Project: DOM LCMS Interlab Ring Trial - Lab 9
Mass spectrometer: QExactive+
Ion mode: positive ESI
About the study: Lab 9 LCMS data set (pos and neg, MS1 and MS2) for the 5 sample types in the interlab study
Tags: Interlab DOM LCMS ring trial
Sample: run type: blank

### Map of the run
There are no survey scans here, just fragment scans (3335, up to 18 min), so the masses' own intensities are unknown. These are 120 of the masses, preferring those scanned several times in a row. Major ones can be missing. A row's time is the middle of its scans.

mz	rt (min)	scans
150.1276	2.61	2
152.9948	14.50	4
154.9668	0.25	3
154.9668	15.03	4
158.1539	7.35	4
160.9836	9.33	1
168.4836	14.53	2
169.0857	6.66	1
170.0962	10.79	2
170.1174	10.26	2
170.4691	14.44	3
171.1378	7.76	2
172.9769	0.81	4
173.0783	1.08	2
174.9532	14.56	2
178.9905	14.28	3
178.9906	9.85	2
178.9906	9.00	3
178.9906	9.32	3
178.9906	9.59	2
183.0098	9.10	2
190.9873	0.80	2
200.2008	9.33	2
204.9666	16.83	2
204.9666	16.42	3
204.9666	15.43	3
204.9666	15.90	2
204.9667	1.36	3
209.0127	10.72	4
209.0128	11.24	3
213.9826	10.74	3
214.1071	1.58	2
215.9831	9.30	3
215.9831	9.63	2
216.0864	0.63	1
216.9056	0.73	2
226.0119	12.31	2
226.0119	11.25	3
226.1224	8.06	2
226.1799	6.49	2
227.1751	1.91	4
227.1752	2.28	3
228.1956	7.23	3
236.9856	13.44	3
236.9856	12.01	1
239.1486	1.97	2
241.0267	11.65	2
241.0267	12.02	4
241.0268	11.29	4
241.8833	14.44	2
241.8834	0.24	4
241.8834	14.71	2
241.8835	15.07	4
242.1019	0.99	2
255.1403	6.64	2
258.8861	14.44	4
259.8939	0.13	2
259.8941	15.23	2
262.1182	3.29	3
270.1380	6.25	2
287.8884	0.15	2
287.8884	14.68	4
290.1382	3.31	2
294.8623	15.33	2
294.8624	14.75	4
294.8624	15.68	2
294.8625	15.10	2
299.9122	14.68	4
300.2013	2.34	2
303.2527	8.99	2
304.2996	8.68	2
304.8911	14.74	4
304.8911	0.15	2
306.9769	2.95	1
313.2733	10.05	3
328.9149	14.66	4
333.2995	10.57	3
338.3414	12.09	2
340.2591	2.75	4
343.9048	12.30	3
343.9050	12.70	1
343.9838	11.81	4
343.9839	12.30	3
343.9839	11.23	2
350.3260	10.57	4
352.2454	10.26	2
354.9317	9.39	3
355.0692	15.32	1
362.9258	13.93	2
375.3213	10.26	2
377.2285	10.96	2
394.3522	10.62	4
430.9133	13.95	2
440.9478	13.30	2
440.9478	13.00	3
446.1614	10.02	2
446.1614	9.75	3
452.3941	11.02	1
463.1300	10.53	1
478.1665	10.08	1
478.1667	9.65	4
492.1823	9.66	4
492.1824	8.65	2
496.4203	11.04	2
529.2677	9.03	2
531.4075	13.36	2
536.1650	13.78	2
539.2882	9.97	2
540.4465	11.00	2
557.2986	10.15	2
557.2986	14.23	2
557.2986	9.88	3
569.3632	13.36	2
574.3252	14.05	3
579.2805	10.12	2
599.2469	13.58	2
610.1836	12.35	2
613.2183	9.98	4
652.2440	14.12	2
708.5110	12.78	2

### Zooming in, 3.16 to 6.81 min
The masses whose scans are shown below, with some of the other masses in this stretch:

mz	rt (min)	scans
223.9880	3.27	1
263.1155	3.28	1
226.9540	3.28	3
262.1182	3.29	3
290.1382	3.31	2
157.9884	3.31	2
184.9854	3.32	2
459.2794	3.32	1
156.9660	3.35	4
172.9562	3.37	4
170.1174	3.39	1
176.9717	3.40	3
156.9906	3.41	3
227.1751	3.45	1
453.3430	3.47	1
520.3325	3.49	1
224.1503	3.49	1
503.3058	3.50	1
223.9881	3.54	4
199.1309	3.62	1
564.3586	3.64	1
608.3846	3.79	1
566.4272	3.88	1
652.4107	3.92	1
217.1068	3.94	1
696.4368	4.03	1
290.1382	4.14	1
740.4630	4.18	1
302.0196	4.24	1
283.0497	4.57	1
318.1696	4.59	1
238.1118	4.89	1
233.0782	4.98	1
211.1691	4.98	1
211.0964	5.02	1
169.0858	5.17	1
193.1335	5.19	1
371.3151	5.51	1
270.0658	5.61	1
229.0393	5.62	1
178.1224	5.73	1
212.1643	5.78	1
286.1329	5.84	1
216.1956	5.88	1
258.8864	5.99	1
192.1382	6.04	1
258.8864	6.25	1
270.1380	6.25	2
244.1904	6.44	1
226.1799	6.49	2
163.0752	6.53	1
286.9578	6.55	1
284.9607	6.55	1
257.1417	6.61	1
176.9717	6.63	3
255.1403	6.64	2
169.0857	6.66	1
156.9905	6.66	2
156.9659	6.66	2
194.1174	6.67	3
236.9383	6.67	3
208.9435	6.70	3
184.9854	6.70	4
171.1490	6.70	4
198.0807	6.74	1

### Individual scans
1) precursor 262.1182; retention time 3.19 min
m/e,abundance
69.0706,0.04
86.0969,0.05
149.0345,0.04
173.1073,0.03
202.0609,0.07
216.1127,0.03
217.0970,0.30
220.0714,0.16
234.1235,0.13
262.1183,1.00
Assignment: [M+H]+, C13H15N3O3, CC(C)C1(C)N=C(c2ncccc2C(=O)O)NC1=O, Imazapyr [level 2].
Peaks:
- 262.1183 = C13H16N3O3+ precursor
- 234.1235 = C12H16N3O2+ loss of CO
- 220.0714 = C10H10N3O3+ loss of C3H6
- 217.0970 = C12H13N2O2+ loss of CH3NO
- 216.1127 = C12H14N3O+ loss of CH2O2
- 202.0609 = C10H8N3O2+ loss of C3H8O
- 173.1073 = C11H13N2+ loss of C2H3NO3
- 149.0345 = C7H5N2O2+
- 86.0969 = C5H12N+
- 69.0706 = C5H9+

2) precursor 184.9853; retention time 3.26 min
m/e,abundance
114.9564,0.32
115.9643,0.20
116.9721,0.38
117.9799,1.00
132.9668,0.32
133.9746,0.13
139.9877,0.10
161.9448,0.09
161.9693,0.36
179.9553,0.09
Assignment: Reads as inorganic or metal-containing ion.

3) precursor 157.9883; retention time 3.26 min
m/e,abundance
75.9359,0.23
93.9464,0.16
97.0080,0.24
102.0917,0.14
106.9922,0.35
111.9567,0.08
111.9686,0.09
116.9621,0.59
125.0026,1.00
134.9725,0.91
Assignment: Reads as inorganic or metal-containing ion.

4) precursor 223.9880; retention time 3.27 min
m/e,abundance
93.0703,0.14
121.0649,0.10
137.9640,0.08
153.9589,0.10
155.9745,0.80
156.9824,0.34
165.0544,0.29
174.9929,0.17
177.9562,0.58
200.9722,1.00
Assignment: Reads as inorganic or metal-containing ion.

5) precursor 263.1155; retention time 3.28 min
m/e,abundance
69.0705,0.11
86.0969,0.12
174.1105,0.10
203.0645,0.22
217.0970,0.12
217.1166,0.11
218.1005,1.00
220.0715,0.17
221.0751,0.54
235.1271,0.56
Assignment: Formula: undetermined. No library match.

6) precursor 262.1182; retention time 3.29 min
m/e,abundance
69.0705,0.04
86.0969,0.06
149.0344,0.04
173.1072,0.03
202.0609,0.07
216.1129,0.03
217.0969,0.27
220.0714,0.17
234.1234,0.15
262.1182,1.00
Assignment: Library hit: Imazapyr; C13H15N3O3; [M+H]+; CC(C)C1(C)N=C(c2ncccc2C(=O)O)NC1=O.
Peaks:
- 262.1182 = C13H16N3O3+ precursor
- 234.1234 = C12H16N3O2+ loss of CO
- 220.0714 = C10H10N3O3+ loss of C3H6
- 217.0969 = C12H13N2O2+ loss of CH3NO
- 216.1129 = C12H14N3O+ loss of CH2O2
- 202.0609 = C10H8N3O2+ loss of C3H8O
- 173.1072 = C11H13N2+ loss of C2H3NO3
- 149.0344 = C7H5N2O2+
- 86.0969 = C5H12N+
- 69.0705 = C5H9+

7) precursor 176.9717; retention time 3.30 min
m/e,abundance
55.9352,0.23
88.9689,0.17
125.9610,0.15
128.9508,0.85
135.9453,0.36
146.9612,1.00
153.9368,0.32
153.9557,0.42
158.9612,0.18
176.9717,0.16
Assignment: Reads as inorganic or metal-containing ion.

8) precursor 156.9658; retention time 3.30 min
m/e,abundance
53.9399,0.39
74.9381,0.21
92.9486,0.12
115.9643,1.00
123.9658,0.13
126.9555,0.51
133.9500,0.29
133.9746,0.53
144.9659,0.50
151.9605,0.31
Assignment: Reads as inorganic or metal-containing ion.

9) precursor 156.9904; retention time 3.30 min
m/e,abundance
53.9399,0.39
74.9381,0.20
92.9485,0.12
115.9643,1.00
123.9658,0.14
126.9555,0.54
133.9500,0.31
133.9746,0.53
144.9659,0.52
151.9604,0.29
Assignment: Reads as inorganic or metal-containing ion.

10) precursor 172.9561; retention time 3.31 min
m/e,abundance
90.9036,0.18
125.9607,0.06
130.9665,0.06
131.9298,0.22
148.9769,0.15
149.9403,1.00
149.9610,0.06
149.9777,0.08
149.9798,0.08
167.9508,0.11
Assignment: Reads as inorganic or metal-containing ion.

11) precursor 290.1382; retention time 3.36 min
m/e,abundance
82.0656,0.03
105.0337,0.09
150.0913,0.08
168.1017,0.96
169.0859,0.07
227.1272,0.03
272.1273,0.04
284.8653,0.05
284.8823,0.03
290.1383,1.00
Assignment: Neutral formula C16H19NO4 ([M+H]+); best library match Benzoylecgonine, SMILES CN1C2CCC1C(C(=O)O)C(OC(=O)c1ccccc1)C2. Compound class: Benzenoids / Benzene and substituted derivatives.
Peaks:
- 290.1383 = C16H20NO4+ precursor
- 168.1017 = C9H14NO2+ (piece *C1CC2CCC(C1C(=O)O)N2C)
- 150.0913 = C9H12NO+
- 105.0337 = C7H5O+ benzoyl
- 82.0656 = C5H8N+

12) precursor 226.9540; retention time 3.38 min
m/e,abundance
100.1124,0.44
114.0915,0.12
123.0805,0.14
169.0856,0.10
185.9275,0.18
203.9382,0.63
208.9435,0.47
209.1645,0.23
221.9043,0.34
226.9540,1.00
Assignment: Neutral losses: H2O to 208.9435. Formula: undetermined. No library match.

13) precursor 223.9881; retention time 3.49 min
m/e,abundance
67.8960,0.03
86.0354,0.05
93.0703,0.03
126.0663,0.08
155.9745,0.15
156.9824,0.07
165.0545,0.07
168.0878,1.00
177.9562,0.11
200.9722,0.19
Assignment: Reads as inorganic or metal-containing ion. This scan alone may not settle the call.

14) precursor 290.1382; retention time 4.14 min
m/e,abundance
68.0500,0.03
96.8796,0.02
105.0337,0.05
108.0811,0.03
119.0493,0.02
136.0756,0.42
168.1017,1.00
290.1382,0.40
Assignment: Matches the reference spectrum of Norcocaine. Formula C16H19NO4, ion [M+H]+, structure COC(=O)C1C2CCC(CC1OC(=O)c1ccccc1)N2. Stereochemistry is not determined. Belongs to Benzene and substituted derivatives.
Peaks:
- 290.1382 = C16H20NO4+ precursor
- 168.1017 = C9H14NO2+ (piece *C1CC2CCC(N2)C1C(=O)OC)
- 136.0756 = C8H10NO+
- 119.0493 = C8H7O+
- 108.0811 = C7H10N+
- 105.0337 = C7H5O+ benzoyl
- 68.0500 = C4H6N+

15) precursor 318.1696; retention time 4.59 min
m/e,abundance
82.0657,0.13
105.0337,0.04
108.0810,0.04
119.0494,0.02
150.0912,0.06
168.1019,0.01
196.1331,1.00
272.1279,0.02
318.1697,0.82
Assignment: Neutral formula C18H23NO4 ([M+H]+); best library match cocaethylene, SMILES CCOC(=O)C1C(OC(=O)c2ccccc2)CC2CCC1N2C. (Benzenoids > Benzene and substituted derivatives).
Peaks:
- 318.1697 = C18H24NO4+ precursor
- 196.1331 = C11H18NO2+ (piece *C1CC2CCC(C1C(=O)OCC)N2C)
- 168.1019 = C9H14NO2+
- 150.0912 = C9H12NO+
- 119.0494 = C8H7O+
- 108.0810 = C7H10N+
- 105.0337 = C7H5O+ benzoyl
- 82.0657 = C5H8N+

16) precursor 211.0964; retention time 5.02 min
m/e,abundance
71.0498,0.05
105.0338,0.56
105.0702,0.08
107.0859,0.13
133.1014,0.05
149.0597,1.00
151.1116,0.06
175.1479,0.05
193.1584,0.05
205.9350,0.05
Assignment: C11H15O4+; most likely C11H14O4 as [M+H]+. No structure assigned. Class: Benzene and substituted derivatives.
Possible structures for C11H14O4 [M+H]+ (probability):
- 2-(2-Hydroxyethoxy)ethyl benzoate, O=C(OCCOCCO)c1ccccc1: 37%
- something else: 63%
Peaks:
- 149.0597 = C9H9O2+ loss of C2H6O2
- 133.1014 = C10H13+ loss of CH2O4
- 107.0859 = C8H11+
- 105.0702 = C8H9+
- 105.0338 = C7H5O+
- 71.0498 = C4H7O+

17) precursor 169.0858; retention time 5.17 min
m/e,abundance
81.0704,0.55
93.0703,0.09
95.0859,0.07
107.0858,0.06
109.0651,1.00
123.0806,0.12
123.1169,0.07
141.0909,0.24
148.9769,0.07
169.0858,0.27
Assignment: Ion formula C9H13O3+; adduct and structure open.
Peaks:
- 169.0858 = C9H13O3+ precursor
- 141.0909 = C8H13O2+ loss of CO
- 123.0806 = C8H11O+ loss of CH2O2
- 109.0651 = C7H9O+ loss of C2H4O2
- 107.0858 = C8H11+ loss of CH2O3
- 95.0859 = C7H11+ loss of C2H2O3
- 93.0703 = C7H9+ loss of C2H4O3
- 81.0704 = C6H9+ loss of C3H4O3

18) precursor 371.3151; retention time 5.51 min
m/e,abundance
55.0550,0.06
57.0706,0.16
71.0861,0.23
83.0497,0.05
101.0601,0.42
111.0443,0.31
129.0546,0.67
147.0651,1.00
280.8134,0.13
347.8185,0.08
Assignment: [M+H]+, C22H42O4, CCCCC(CC)COC(=O)CCCCC(=O)OCC(CC)CCCC, Di(2-ethylhexyl) adipate [level 2]. (Fatty Acyls).
Peaks:
- 147.0651 = C6H11O4+
- 129.0546 = C6H9O3+
- 111.0443 = C6H7O2+
- 101.0601 = C5H9O2+
- 71.0861 = C5H11+
- 57.0706 = C4H9+ (piece *CCCC)
- 55.0550 = C4H7+

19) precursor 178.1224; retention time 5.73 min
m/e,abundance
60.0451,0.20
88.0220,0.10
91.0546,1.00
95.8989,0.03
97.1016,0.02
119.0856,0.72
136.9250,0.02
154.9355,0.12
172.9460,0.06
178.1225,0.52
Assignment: C11H16NO+; most likely C11H15NO as [M+H]+. No structure assigned. Class: Benzene and substituted derivatives.
Possible structures for C11H15NO [M+H]+ (probability):
- CC(=O)NC(C)Cc1ccccc1: 34%
- something else: 66%
Peaks:
- 178.1225 = C11H16NO+ precursor
- 119.0856 = C9H11+ loss of C2H5NO
- 91.0546 = C7H7+ loss of C4H9NO
- 60.0451 = C2H6NO+

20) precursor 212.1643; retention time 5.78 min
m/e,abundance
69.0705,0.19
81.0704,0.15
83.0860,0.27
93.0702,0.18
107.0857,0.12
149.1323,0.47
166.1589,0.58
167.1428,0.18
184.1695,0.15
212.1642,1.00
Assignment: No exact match. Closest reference: Dodecanedioic acid, O=C(O)CCCCCCCCCCC(=O)O ([M+H-H2O]+ 213.1485), shifted by -0.9840 (+HN -O). Ion formula C12H22NO2+. Treat the relationship as a lead only.
Peaks:
- 212.1642 = C12H22NO2+ precursor
- 167.1428 = C11H19O+ loss of CH3NO
- 166.1589 = C11H20N+ loss of CH2O2
- 149.1323 = C11H17+ loss of CH5NO2
- 107.0857 = C8H11+
- 93.0702 = C7H9+
- 83.0860 = C6H11+
- 81.0704 = C6H9+
- 69.0705 = C5H9+

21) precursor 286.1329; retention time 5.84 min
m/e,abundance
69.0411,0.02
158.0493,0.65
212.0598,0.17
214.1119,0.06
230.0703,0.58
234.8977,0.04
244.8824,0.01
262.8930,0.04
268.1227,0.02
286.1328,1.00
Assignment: C11H20N5O2S+; most likely C11H19N5O2S as [M+H]+. No structure assigned. Class: Triazines.
Possible structures for C11H19N5O2S [M+H]+ (probability):
- CSc1nc(NCCC(=O)O)nc(NC(C)(C)C)n1 (in silico): 6%
- CNc1nc(NC(C)(C)C)nc(SCCC(=O)O)n1: 6%
- something else: 88%
Peaks:
- 286.1328 = C11H20N5O2S+ precursor
- 230.0703 = C7H12N5O2S+ loss of C4H8
- 214.1119 = C8H16N5S+ loss of C3H4O2
- 212.0598 = C7H10N5OS+ loss of C4H10O

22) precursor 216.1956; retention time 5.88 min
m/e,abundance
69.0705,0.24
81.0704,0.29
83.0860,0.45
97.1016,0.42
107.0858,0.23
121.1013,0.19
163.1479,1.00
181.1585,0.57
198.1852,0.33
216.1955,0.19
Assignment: Ion formula C12H26NO2+; adduct and structure open.
Peaks:
- 216.1955 = C12H26NO2+ precursor
- 198.1852 = C12H24NO+ loss of H2O
- 181.1585 = C12H21O+ loss of H2O + NH3
- 163.1479 = C12H19+ loss of 2 H2O + NH3
- 121.1013 = C9H13+
- 107.0858 = C8H11+
- 97.1016 = C7H13+
- 83.0860 = C6H11+
- 81.0704 = C6H9+
- 69.0705 = C5H9+

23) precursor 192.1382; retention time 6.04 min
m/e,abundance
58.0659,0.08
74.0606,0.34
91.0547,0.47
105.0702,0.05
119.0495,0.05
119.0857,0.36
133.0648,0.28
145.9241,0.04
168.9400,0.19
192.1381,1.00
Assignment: C12H18NO+; most likely C12H17NO as [M+H]+. No structure assigned. Class: Benzene and substituted derivatives.
Possible structures for C12H17NO [M+H]+ (probability):
- N-methyl-N-(1-phenylpropan-2-yl)acetamide, CC(=O)N(C)C(C)Cc1ccccc1: 48%
- something else: 52%
Peaks:
- 192.1381 = C12H18NO+ precursor
- 133.0648 = C9H9O+ loss of C3H9N
- 119.0857 = C9H11+ loss of C3H7NO
- 119.0495 = C8H7O+ loss of C4H11N
- 105.0702 = C8H9+ loss of C4H9NO
- 91.0547 = C7H7+
- 74.0606 = C3H8NO+
- 58.0659 = C3H8N+

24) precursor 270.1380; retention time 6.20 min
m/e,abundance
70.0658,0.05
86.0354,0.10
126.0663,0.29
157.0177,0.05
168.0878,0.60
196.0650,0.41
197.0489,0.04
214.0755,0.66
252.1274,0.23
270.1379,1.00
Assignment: C11H20N5OS+; most likely C11H19N5OS as [M+H]+. No structure assigned. Class: Triazines.
Possible structures for C11H19N5OS [M+H]+ (probability):
- CS(=O)c1nc(NC2CC2)nc(NC(C)(C)C)n1: 49%
- something else: 51%
Peaks:
- 270.1379 = C11H20N5OS+ precursor
- 252.1274 = C11H18N5S+ loss of H2O
- 214.0755 = C7H12N5OS+ loss of C4H8
- 197.0489 = C7H9N4OS+ loss of C4H11N
- 196.0650 = C7H10N5S+ loss of C4H10O
- 168.0878 = C6H10N5O+
- 157.0177 = C4H5N4OS+
- 126.0663 = C5H8N3O+
- 70.0658 = C4H8N+

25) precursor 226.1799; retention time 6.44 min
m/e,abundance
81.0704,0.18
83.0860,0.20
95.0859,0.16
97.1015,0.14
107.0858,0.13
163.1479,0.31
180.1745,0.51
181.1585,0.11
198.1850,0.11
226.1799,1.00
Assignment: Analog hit: FA 13:1;O2 | [M+H-H2O]+ | delta -0.9840 | +HN -O. Ion formula C13H24NO2+. Most simply O replaced by NH (such as acid to amide), position undetermined. The scaffold is a hypothesis.
Peaks:
- 226.1799 = C13H24NO2+ precursor
- 181.1585 = C12H21O+ loss of CH3NO
- 180.1745 = C12H22N+ loss of CH2O2
- 163.1479 = C12H19+ loss of CH5NO2
- 107.0858 = C8H11+
- 97.1015 = C7H13+
- 95.0859 = C7H11+
- 83.0860 = C6H11+
- 81.0704 = C6H9+

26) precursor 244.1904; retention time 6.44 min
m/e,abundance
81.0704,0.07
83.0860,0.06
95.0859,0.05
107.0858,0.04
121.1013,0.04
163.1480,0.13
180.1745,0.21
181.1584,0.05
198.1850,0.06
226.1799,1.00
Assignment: C13H26NO3+; most likely C13H25NO3 as [M+H]+. No structure assigned. Class: Fatty Acyls.
Possible structures for C13H25NO3 [M+H]+ (probability):
- 13-amino-13-oxotridecanoic acid, NC(=O)CCCCCCCCCCCC(=O)O (in silico): 21%
- something else: 79%
Peaks:
- 226.1799 = C13H24NO2+ loss of H2O
- 198.1850 = C12H24NO+ loss of CH2O2
- 181.1584 = C12H21O+ loss of CH5NO2
- 180.1745 = C12H22N+ loss of CH2O2 + H2O
- 163.1480 = C12H19+
- 121.1013 = C9H13+
- 95.0859 = C7H11+
- 83.0860 = C6H11+
- 81.0704 = C6H9+

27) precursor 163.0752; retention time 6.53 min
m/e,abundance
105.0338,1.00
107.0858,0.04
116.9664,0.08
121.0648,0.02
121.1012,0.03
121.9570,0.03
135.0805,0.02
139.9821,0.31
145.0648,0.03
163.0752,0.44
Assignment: Ion formula C10H11O2+; adduct and structure open.
Possible structures for C10H10O2 [M+H]+ (probability):
- Allyl benzoate, C=CCOC(=O)c1ccccc1: 48%
- Benzoylacetone, CC(=O)CC(=O)c1ccccc1: 17%
- something else: 35%
Peaks:
- 163.0752 = C10H11O2+ precursor
- 105.0338 = C7H5O+ loss of C3H6O

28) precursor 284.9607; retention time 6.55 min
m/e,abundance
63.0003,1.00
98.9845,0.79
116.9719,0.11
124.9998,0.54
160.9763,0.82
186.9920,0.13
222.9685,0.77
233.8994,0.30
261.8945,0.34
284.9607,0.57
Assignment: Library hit: Tris(2-chloroethyl) phosphate; C6H12Cl3O4P; [M+H]+; O=P(OCCCl)(OCCCl)OCCCl. Isomers are not excluded. Class: Organic phosphoric acids and derivatives.

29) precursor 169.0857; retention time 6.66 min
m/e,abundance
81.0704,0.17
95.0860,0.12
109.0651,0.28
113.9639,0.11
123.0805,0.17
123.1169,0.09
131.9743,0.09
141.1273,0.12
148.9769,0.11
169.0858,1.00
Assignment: Ion formula C9H13O3+; adduct and structure open.
Possible structures for C9H12O3 [M+H]+ (probability):
- methylhexahydrophthalic anhydride, CC12CCCCC1C(=O)OC2=O: 14%
- CC12CCC(=O)C1CC(=O)OC2: 7%
- 8,8-dimethyl-3-oxabicyclo[3.2.1]octane-2,4-dione, CC1(C)C2CCC1C(=O)OC2=O: 7%
- something else: 72%
Peaks:
- 169.0858 = C9H13O3+ precursor
- 123.0805 = C8H11O+ loss of CH2O2
- 109.0651 = C7H9O+ loss of C2H4O2
- 95.0860 = C7H11+ loss of C2H2O3
- 81.0704 = C6H9+ loss of C3H4O3

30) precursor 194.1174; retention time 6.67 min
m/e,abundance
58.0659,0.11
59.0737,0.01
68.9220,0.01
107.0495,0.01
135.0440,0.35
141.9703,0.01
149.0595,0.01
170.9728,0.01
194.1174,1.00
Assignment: Tentatively (4-carboxyphenyl)methyl-trimethylazanium, C[N+](C)(C)Cc1ccc(C(=O)O)cc1 or a related isomer (C11H16NO2, [M]+).
Possible structures for C11H16NO2 [M]+ (probability):
- (4-carboxyphenyl)methyl-trimethylazanium, C[N+](C)(C)Cc1ccc(C(=O)O)cc1: 35%
- (3-carboxyphenyl)methyl-trimethylazanium, C[N+](C)(C)Cc1cccc(C(=O)O)c1: 6%
- something else: 59%
Peaks:
- 194.1174 = C11H16NO2+ precursor
- 135.0440 = C8H7O2+ loss of C3H9N
- 58.0659 = C3H8N+

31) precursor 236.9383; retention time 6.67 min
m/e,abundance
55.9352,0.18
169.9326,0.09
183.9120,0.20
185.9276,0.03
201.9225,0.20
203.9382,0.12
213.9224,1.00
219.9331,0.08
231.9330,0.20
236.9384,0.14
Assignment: Reads as inorganic or metal-containing ion.

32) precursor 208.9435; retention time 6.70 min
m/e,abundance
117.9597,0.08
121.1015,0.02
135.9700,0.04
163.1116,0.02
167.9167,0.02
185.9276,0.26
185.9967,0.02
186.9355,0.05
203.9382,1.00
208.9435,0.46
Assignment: Reads as inorganic or metal-containing ion.

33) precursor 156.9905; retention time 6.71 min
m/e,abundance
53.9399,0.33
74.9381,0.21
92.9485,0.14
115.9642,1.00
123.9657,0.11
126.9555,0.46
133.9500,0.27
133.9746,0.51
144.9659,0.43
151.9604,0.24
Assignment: Reads as inorganic or metal-containing ion.

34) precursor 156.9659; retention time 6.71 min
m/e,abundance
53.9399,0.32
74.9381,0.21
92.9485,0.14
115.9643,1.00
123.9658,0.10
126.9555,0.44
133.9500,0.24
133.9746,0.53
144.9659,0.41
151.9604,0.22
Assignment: Reads as inorganic or metal-containing ion.

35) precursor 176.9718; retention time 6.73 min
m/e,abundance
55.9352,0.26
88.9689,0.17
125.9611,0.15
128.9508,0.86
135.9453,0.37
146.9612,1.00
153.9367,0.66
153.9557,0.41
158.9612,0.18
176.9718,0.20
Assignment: Reads as inorganic or metal-containing ion.

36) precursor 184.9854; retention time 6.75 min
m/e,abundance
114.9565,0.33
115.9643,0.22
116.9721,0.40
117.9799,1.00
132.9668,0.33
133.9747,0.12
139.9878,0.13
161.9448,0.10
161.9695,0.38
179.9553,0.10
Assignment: Reads as inorganic or metal-containing ion.

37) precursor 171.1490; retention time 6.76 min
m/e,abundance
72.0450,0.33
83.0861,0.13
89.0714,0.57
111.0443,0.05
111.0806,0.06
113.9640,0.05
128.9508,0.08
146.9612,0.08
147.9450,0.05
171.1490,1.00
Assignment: C9H19N2O+; most likely C9H18N2O as [M+H]+. No structure assigned. This scan alone may not settle the call.
Peaks:
- 171.1490 = C9H19N2O+ precursor
- 111.0806 = C7H11O+ loss of C2H8N2
- 89.0714 = C3H9N2O+ loss of C6H10
- 83.0861 = C6H11+ loss of C3H8N2O
- 72.0450 = C3H6NO+ loss of C6H13N

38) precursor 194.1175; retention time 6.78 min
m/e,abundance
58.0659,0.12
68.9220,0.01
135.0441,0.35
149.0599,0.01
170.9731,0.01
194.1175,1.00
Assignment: Tentatively (4-carboxyphenyl)methyl-trimethylazanium, C[N+](C)(C)Cc1ccc(C(=O)O)cc1 or a related isomer (C11H16NO2, [M]+).
Possible structures for C11H16NO2 [M]+ (probability):
- (4-carboxyphenyl)methyl-trimethylazanium, C[N+](C)(C)Cc1ccc(C(=O)O)cc1: 35%
- (3-carboxyphenyl)methyl-trimethylazanium, C[N+](C)(C)Cc1cccc(C(=O)O)c1: 6%
- something else: 59%
Peaks:
- 194.1175 = C11H16NO2+ precursor
- 135.0441 = C8H7O2+ loss of C3H9N
- 58.0659 = C3H8N+

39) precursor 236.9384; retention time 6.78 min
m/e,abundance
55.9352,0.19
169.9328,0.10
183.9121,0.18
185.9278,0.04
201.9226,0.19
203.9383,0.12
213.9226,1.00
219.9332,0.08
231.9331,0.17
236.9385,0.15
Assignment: Reads as inorganic or metal-containing ion.

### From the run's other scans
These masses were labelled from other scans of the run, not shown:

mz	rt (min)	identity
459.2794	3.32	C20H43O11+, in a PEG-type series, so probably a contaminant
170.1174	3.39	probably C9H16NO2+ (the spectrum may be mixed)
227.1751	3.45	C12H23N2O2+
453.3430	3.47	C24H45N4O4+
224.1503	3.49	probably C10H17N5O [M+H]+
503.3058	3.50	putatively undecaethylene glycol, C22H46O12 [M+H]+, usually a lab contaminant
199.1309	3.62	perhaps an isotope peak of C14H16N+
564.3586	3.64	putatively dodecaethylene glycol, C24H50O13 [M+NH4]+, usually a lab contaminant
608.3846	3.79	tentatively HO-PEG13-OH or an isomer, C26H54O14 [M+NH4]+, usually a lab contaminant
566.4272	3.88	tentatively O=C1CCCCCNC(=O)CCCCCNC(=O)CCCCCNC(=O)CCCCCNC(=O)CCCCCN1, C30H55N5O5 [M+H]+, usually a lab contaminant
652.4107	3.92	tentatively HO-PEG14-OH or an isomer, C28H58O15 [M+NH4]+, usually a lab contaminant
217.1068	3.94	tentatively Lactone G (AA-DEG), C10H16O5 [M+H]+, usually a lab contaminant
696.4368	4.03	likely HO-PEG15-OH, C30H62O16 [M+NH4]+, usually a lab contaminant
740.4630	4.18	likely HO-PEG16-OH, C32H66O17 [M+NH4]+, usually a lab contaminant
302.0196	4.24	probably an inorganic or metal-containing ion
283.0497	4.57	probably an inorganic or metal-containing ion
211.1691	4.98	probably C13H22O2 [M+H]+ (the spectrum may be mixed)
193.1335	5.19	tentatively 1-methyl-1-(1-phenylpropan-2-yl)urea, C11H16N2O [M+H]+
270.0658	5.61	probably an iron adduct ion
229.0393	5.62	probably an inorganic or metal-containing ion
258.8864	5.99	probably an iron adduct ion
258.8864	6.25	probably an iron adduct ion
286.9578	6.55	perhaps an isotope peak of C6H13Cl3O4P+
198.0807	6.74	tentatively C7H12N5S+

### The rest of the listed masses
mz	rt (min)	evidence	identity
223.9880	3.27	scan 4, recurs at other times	probably an inorganic or metal-containing ion (perhaps background, or a peak's tail)
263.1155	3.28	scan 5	unassigned
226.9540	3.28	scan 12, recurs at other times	unassigned (perhaps background, or a peak's tail)
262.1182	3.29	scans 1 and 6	putatively Imazapyr, C13H15N3O3 [M+H]+
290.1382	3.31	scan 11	putatively Benzoylecgonine, C16H19NO4 [M+H]+
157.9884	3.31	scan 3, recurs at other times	probably an inorganic or metal-containing ion (perhaps background, or a peak's tail)
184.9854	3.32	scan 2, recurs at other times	probably an inorganic or metal-containing ion (perhaps background, or a peak's tail)
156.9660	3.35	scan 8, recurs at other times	probably an inorganic or metal-containing ion (perhaps background, or a peak's tail)
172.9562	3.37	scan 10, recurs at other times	probably an inorganic or metal-containing ion (perhaps background, or a peak's tail)
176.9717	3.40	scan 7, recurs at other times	probably an inorganic or metal-containing ion (perhaps background, or a peak's tail)
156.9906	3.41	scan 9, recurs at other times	probably an inorganic or metal-containing ion (perhaps background, or a peak's tail)
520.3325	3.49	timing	probably [M+NH4]+ of the molecule that gives 503.3058 (putatively undecaethylene glycol), usually a lab contaminant
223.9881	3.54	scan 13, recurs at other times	probably an inorganic or metal-containing ion (perhaps background, or a peak's tail)
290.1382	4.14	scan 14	putatively Norcocaine, C16H19NO4 [M+H]+
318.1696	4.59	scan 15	putatively cocaethylene, C18H23NO4 [M+H]+
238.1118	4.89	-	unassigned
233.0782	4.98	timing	probably [M+Na]+ of the molecule that gives 211.0964 (C11H14O4)
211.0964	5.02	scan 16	probably C11H14O4 [M+H]+
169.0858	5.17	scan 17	C9H13O3+
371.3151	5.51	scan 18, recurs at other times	putatively Di(2-ethylhexyl) adipate, C22H42O4 [M+H]+, usually a lab contaminant (perhaps background, or a peak's tail)
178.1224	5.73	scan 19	probably C11H15NO [M+H]+
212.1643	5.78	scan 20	C12H22NO2+
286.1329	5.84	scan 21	probably C11H19N5O2S [M+H]+
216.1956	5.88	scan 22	C12H26NO2+
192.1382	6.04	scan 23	probably C12H17NO [M+H]+
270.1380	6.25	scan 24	probably C11H19N5OS [M+H]+
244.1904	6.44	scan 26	probably C13H25NO3 [M+H]+
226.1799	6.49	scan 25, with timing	probably [M+H-H2O]+ of the molecule that gives 244.1904 (C13H25NO3)
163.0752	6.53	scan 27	C10H11O2+
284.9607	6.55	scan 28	putatively Tris(2-chloroethyl) phosphate, C6H12Cl3O4P [M+H]+, usually a lab contaminant
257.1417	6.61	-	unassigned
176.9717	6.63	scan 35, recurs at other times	probably an inorganic or metal-containing ion (perhaps background, or a peak's tail)
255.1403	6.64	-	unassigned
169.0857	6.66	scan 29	C9H13O3+
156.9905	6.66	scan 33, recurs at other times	probably an inorganic or metal-containing ion (perhaps background, or a peak's tail)
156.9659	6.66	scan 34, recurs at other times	probably an inorganic or metal-containing ion (perhaps background, or a peak's tail)
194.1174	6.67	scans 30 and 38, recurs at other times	tentatively (4-carboxyphenyl)methyl-trimethylazanium or an isomer, C11H16NO2 [M]+, usually a lab contaminant (perhaps background, or a peak's tail)
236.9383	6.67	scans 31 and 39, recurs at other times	probably an inorganic or metal-containing ion (perhaps background, or a peak's tail)
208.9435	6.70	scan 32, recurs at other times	probably an inorganic or metal-containing ion (perhaps background, or a peak's tail)
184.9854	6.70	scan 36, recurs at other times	probably an inorganic or metal-containing ion (perhaps background, or a peak's tail)
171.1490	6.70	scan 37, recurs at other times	probably C9H18N2O [M+H]+ (perhaps background, or a peak's tail)

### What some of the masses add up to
- At 3.50 min, 2 masses probably come from one molecule, putatively undecaethylene glycol (C22H46O12), usually a lab contaminant: 503.3058 [M+H]+ and 520.3325 [M+NH4]+.
- At 5.02 min, 2 masses probably come from one molecule, C11H14O4: 211.0964 [M+H]+ and 233.0782 [M+Na]+.
- At 6.44 min, 2 masses probably come from one molecule, C13H25NO3: 244.1904 [M+H]+ and 226.1799 [M+H-H2O]+.